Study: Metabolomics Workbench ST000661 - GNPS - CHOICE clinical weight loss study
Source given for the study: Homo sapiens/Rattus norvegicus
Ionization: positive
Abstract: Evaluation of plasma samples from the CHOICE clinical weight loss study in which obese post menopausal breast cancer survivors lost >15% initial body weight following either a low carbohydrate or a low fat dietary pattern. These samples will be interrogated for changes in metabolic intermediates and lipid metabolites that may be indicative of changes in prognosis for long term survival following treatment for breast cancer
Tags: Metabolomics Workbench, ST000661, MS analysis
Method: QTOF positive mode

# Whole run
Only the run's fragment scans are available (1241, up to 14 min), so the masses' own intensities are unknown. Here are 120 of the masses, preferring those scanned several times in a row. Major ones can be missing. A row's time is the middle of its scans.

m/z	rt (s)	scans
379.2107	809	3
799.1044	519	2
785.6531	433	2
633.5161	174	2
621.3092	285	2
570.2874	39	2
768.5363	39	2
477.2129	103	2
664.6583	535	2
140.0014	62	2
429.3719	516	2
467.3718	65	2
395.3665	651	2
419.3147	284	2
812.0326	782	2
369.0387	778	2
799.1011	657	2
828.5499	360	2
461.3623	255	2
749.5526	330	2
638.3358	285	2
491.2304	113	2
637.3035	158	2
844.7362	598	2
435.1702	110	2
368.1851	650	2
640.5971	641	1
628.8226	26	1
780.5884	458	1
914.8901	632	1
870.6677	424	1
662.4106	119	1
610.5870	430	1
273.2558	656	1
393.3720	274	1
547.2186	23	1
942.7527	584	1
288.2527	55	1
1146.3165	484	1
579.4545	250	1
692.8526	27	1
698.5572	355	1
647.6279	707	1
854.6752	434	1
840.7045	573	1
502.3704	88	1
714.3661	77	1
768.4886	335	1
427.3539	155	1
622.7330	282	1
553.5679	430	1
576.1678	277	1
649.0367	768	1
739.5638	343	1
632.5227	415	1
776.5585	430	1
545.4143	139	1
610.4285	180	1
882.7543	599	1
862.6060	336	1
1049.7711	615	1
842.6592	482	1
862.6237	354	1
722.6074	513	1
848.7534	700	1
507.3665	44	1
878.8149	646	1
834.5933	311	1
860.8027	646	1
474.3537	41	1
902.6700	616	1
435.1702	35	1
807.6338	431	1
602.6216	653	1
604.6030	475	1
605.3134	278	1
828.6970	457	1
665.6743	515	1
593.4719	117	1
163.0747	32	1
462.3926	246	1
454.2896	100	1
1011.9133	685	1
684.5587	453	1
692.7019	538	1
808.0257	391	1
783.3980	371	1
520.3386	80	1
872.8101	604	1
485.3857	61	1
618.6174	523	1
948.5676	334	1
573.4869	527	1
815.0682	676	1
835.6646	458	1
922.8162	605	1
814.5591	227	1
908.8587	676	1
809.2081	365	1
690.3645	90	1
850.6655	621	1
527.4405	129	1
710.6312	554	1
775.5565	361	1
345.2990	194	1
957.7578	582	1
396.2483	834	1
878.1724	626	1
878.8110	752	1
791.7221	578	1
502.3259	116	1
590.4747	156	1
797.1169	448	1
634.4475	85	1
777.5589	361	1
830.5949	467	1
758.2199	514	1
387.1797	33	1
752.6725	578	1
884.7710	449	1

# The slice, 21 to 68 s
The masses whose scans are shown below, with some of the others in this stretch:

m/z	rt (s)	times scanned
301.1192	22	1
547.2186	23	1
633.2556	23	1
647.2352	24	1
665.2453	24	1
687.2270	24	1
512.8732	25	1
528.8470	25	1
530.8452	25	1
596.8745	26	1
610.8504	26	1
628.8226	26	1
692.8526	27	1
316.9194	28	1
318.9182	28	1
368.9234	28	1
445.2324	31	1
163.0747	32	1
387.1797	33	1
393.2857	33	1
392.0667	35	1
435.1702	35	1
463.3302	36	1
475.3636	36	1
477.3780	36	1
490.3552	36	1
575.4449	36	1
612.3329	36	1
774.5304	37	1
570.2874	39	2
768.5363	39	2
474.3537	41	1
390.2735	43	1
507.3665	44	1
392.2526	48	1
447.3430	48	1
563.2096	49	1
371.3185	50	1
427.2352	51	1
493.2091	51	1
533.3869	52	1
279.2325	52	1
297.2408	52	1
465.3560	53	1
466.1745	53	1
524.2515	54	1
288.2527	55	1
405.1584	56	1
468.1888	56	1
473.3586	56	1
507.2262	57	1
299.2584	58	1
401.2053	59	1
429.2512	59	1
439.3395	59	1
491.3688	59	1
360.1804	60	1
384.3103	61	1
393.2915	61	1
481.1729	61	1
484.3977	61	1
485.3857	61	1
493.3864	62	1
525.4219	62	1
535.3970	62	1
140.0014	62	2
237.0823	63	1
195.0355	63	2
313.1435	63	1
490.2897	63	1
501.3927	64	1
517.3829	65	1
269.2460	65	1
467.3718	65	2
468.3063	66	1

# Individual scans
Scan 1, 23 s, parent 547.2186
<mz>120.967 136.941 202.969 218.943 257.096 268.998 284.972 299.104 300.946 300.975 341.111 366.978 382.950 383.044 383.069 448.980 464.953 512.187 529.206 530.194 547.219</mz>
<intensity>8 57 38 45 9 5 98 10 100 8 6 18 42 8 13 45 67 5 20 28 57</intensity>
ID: Ion formula probably C29H31N4O7+. This scan alone may not settle the call. Some main peaks are unassigned, so the spectrum may be mixed.

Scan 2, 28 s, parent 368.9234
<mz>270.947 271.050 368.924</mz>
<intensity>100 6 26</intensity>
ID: Ion formula probably C12H9ClKO5P2+.

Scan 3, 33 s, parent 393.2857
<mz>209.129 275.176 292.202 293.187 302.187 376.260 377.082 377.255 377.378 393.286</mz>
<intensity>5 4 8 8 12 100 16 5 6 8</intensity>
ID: The ion is C21H37N4O3+.
Assigned peaks:
393.286: C21H37N4O3+ (precursor)
377.255: C20H33N4O3+
376.260: C21H34N3O3+
302.187: C19H26O3+•
293.187: C16H25N2O3+
292.202: C16H26N3O2+
275.176: C16H23N2O2+
209.129: C11H17N2O2+

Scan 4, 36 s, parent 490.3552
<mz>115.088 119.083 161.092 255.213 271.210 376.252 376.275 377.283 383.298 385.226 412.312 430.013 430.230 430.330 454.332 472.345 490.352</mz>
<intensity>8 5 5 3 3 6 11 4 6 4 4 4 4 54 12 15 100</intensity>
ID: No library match. No formula scored well. Losses from the precursor: H2O to 472.345. Low-mass fragments fit 161.092 C6H13N2O3+.

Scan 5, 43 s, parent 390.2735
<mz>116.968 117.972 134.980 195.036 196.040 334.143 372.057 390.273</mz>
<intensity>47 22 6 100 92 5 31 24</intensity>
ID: Ion formula probably C22H36N3O3+. Another ion of the same compound would help confirm this. Some main peaks are unassigned, so the spectrum may be mixed.

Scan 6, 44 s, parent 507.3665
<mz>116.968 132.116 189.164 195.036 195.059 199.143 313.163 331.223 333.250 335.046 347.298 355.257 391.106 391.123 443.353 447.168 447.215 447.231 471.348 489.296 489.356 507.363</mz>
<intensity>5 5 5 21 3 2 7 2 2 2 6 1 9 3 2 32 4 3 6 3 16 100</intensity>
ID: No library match. No formula scored well. Losses from the precursor: H2O to 489.356, 2 H2O to 471.348.

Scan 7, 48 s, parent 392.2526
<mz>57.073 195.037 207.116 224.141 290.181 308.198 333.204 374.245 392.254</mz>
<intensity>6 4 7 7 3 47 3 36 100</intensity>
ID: Ion C21H34N3O4+, likely [M+H]+ of C21H33N3O4; structure open.
Assigned peaks:
392.254: C21H34N3O4+ (precursor)
374.245: C21H32N3O3+
308.198: C16H26N3O3+
Candidates for C21H33N3O4 [M+H]+, with the chance of each:
CC(C)(C)C(=O)Nc1cc(NC(=O)C(C)(C)C)c(O)c(NC(=O)C(C)(C)C)c1 (in silico), p=4%
CC(C)CC(=O)Nc1cc(NC(=O)CC(C)C)c(O)c(NC(=O)CC(C)C)c1 (in silico), p=4%
CCCCC(=O)Nc1cc(NC(=O)CCCC)c(O)c(NC(=O)CCCC)c1 (in silico), p=3%
not listed, p=89%

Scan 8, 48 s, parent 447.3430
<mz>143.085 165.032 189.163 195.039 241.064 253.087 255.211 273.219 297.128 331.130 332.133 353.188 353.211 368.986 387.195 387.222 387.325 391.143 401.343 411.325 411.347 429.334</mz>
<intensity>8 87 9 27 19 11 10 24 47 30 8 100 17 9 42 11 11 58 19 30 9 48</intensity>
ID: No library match. No formula scored well. Losses from the precursor: H2O to 429.334, 2 H2O to 411.325, C2H4O2 to 387.325. Low-mass fragments fit 143.085 C11H11+.

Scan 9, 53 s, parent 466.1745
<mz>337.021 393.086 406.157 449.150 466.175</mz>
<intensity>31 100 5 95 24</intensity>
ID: C21H21FN9O3+ fits the precursor's mass; [M+H]+ of C21H20FN9O3. Structure not assigned.
Assigned peaks:
466.175: C21H21FN9O3+ (precursor)
449.150: C21H18FN8O3+
393.086: C17H10FN8O3+

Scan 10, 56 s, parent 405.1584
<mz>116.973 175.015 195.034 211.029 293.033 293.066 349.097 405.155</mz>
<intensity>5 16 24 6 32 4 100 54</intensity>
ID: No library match. Ranked ion formulas (unconfirmed): C18H31O6P2+ 0.27. Losses from the precursor: C4H8 to 349.097.

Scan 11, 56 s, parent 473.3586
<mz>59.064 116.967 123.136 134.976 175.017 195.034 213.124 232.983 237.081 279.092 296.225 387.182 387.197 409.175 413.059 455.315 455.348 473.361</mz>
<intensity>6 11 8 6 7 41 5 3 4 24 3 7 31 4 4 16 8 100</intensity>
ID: Ion formula probably C30H49O4+. This scan alone may not settle the call.

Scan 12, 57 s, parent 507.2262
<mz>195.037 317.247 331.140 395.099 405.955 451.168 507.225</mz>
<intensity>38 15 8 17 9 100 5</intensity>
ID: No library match. Ranked ion formulas (unconfirmed): C23H41O8P2+ 0.08.

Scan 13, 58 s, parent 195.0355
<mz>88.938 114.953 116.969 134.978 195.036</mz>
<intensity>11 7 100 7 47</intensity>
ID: Likely inorganic or metal-containing ion.

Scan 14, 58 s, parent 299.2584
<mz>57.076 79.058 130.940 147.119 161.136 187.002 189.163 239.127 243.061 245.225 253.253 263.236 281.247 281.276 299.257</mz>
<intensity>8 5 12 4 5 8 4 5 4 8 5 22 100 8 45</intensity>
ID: Ion C18H35O3+, likely [M+H]+ of C18H34O3; structure open. This scan alone may not settle the call.
Assigned peaks:
299.257: C18H35O3+ (precursor)
281.247: C18H33O2+
263.236: C18H31O+
253.253: C17H33O+
245.225: C18H29+
Candidates, with the chance of each:
10-Oxooctadecanoic acid, CCCCCCCCC(=O)CCCCCCCCC(=O)O as [M+H]+, p=6%
12-Oxooctadecanoic acid, CCCCCCC(=O)CCCCCCCCCCC(=O)O as [M+H]+, p=3%
9,10-Dihydroxystearic acid, CCCCCCCCC(O)C(O)CCCCCCCC(=O)O as [M+H-H2O]+, p=3%
not listed, p=88%

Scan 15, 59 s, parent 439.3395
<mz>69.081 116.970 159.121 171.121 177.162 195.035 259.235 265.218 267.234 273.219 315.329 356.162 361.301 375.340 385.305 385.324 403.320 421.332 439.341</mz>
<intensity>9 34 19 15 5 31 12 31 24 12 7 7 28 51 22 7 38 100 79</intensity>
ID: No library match. No formula scored well. Losses from the precursor: H2O to 421.332, 2 H2O to 403.320.

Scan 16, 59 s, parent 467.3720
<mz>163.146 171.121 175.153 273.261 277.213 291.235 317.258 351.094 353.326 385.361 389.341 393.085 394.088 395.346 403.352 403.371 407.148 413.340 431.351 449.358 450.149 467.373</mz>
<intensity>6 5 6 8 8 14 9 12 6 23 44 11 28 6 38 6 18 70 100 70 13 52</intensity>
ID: Ion formula probably C28H51O5+. This scan alone may not settle the call.

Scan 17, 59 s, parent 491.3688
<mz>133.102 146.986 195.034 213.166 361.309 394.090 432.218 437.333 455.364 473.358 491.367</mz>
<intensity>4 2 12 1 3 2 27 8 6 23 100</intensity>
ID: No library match. No formula scored well. Losses from the precursor: H2O to 473.358. Low-mass fragments fit 133.102 C10H13+.

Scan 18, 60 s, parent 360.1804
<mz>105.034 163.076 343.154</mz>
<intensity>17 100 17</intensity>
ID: [M+NH4]+ of C20H22O5; a weak lead is Di(propylene glycol) dibenzoate, CC(COCC(C)OC(=O)c1ccccc1)OC(=O)c1ccccc1 or something close to it.
Assigned peaks:
343.154: C20H23O5+
163.076: C10H11O2+
105.034: C7H5O+
Candidates for C20H22O5 [M+NH4]+, with the chance of each:
Di(propylene glycol) dibenzoate, CC(COCC(C)OC(=O)c1ccccc1)OC(=O)c1ccccc1, p=40%
3-(3-benzoyloxypropoxy)propyl benzoate, O=C(OCCCOCCCOC(=O)c1ccccc1)c1ccccc1, p=8%
2-(2-benzoyloxypropoxy)propyl benzoate, CC(COC(=O)c1ccccc1)OCC(C)OC(=O)c1ccccc1, p=4%
2-(1-benzoyloxypropan-2-yloxy)propyl benzoate, CC(COC(=O)c1ccccc1)OC(C)COC(=O)c1ccccc1, p=3%
not listed, p=45%

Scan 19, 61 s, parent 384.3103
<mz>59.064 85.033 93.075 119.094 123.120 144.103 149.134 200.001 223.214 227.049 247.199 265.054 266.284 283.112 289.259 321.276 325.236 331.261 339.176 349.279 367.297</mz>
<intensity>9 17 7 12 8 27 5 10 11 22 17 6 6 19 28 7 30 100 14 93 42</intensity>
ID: Ion formula probably C22H42NO4+.

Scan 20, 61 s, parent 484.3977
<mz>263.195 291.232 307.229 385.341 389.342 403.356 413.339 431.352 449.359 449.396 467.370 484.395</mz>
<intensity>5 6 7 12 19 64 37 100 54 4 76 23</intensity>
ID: Ion formula probably C28H54NO5+. Another ion of the same compound would help confirm this.
Assigned peaks:
484.395: C28H54NO5+ (precursor)
431.352: C28H47O3+
403.356: C27H47O2+
389.342: C26H45O2+

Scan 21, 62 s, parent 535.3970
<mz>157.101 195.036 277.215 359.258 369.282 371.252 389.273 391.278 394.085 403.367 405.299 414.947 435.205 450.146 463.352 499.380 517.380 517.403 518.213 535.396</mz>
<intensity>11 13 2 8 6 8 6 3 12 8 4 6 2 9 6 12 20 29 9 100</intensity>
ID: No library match. No formula scored well. Losses from the precursor: 2 H2O to 499.380. Low-mass fragments fit 157.101 C12H13+.

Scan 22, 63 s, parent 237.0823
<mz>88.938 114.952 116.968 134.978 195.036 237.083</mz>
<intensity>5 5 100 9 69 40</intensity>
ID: Likely inorganic or metal-containing ion.

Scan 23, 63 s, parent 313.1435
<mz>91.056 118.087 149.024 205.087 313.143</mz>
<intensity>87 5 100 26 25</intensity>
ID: Likely Benzyl butyl phthalate, CCCCOC(=O)c1ccccc1C(=O)OCc1ccccc1 or a close isomer (C19H20O4, [M+H]+). This scan alone may not settle the call.
Assigned peaks:
313.143: C19H21O4+ (precursor)
205.087: C12H13O3+
149.024: C8H5O3+

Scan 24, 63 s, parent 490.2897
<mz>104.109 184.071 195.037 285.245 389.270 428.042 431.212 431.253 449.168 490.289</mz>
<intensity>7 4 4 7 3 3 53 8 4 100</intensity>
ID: The ion is C22H46NNaO7P+. This scan alone may not settle the call.

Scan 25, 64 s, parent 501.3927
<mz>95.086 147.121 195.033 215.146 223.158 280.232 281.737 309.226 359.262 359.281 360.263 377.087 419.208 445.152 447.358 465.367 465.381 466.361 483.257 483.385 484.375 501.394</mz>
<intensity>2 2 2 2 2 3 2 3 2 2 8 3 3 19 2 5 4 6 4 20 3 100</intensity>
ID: Ion formula probably C32H53O4+.

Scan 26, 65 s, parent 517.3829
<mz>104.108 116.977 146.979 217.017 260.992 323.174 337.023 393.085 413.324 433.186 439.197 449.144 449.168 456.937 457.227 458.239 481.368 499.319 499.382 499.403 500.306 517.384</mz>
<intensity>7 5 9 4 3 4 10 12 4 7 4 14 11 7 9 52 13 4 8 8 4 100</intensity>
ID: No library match. No formula scored well. Low-mass fragments fit 104.108 C5H14NO+.

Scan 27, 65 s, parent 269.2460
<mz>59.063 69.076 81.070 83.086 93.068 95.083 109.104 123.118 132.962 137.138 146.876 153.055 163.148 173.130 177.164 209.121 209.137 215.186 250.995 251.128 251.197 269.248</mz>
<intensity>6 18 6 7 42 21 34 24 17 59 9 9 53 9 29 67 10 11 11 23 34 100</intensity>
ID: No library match. No formula scored well. Low-mass fragments fit 83.086 C6H11+, 81.070 C6H9+.

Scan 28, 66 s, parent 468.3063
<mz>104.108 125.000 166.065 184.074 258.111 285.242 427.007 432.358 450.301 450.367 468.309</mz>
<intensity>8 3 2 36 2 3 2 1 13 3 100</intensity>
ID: Level 3: LPC 14:0 | C22H46NO7P | [M+H]+.
Assigned peaks:
468.309: C22H47NO7P+ (precursor)
450.301: C22H45NO6P+
285.242: C17H33O3+
258.111: C8H21NO6P+
184.074: C5H15NO4P+
166.065: C12H8N+
125.000: C2H6O4P+

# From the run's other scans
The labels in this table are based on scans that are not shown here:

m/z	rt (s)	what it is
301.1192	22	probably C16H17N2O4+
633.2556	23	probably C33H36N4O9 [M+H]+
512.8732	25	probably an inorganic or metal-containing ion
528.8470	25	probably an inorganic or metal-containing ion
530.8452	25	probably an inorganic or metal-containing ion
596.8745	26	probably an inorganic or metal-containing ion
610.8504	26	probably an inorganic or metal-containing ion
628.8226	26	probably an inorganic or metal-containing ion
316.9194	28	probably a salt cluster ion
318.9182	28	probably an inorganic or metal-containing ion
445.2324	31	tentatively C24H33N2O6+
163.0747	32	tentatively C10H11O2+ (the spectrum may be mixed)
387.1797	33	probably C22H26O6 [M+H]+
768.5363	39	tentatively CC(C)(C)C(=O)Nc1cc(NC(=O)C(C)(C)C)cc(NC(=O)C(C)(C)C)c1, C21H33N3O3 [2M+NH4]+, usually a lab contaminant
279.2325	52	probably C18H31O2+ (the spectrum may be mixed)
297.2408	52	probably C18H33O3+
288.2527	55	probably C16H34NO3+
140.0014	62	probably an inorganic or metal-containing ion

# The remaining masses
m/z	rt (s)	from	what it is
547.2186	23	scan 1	tentatively C29H31N4O7+ (the spectrum may be mixed)
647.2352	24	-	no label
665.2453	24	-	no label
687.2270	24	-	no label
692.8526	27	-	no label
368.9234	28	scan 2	tentatively C12H9ClKO5P2+
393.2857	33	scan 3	C21H37N4O3+
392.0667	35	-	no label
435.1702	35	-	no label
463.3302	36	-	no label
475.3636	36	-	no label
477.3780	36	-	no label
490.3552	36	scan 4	no label
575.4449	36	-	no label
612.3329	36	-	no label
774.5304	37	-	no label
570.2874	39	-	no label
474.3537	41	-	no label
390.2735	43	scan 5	tentatively C22H36N3O3+ (the spectrum may be mixed)
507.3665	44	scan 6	no label
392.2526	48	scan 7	probably C21H33N3O4 [M+H]+
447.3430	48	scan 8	no label
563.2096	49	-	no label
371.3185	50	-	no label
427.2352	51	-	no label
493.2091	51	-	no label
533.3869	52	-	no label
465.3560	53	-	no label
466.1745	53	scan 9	probably C21H20FN9O3 [M+H]+
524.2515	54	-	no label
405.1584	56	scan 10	no label
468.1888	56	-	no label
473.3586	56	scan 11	tentatively C30H49O4+
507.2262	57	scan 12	no label
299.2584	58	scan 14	probably C18H34O3 [M+H]+
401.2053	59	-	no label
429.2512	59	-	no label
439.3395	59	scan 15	no label
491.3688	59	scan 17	no label
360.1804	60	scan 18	tentatively Di(propylene glycol) dibenzoate or an isomer, C20H22O5 [M+NH4]+, usually a lab contaminant
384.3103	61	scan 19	tentatively C22H42NO4+
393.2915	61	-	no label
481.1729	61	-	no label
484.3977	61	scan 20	tentatively C28H54NO5+
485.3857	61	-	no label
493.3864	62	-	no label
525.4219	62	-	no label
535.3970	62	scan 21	no label
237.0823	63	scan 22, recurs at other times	probably an inorganic or metal-containing ion (perhaps background, or a peak's tail)
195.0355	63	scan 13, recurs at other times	probably an inorganic or metal-containing ion (perhaps background, or a peak's tail)
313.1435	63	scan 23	likely Benzyl butyl phthalate or an isomer, C19H20O4 [M+H]+, usually a lab contaminant
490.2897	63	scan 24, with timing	probably [M+Na]+ of the molecule that gives 468.3063 (LPC 14:0)
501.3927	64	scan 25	tentatively C32H53O4+
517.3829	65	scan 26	no label
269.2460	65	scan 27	no label
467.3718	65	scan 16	tentatively C28H51O5+
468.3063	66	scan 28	LPC 14:0, C22H46NO7P [M+H]+

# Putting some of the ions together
- At 66 s, 2 masses probably come from one molecule, LPC 14:0 (C22H46NO7P): 468.3063 [M+H]+ and 490.2897 [M+Na]+.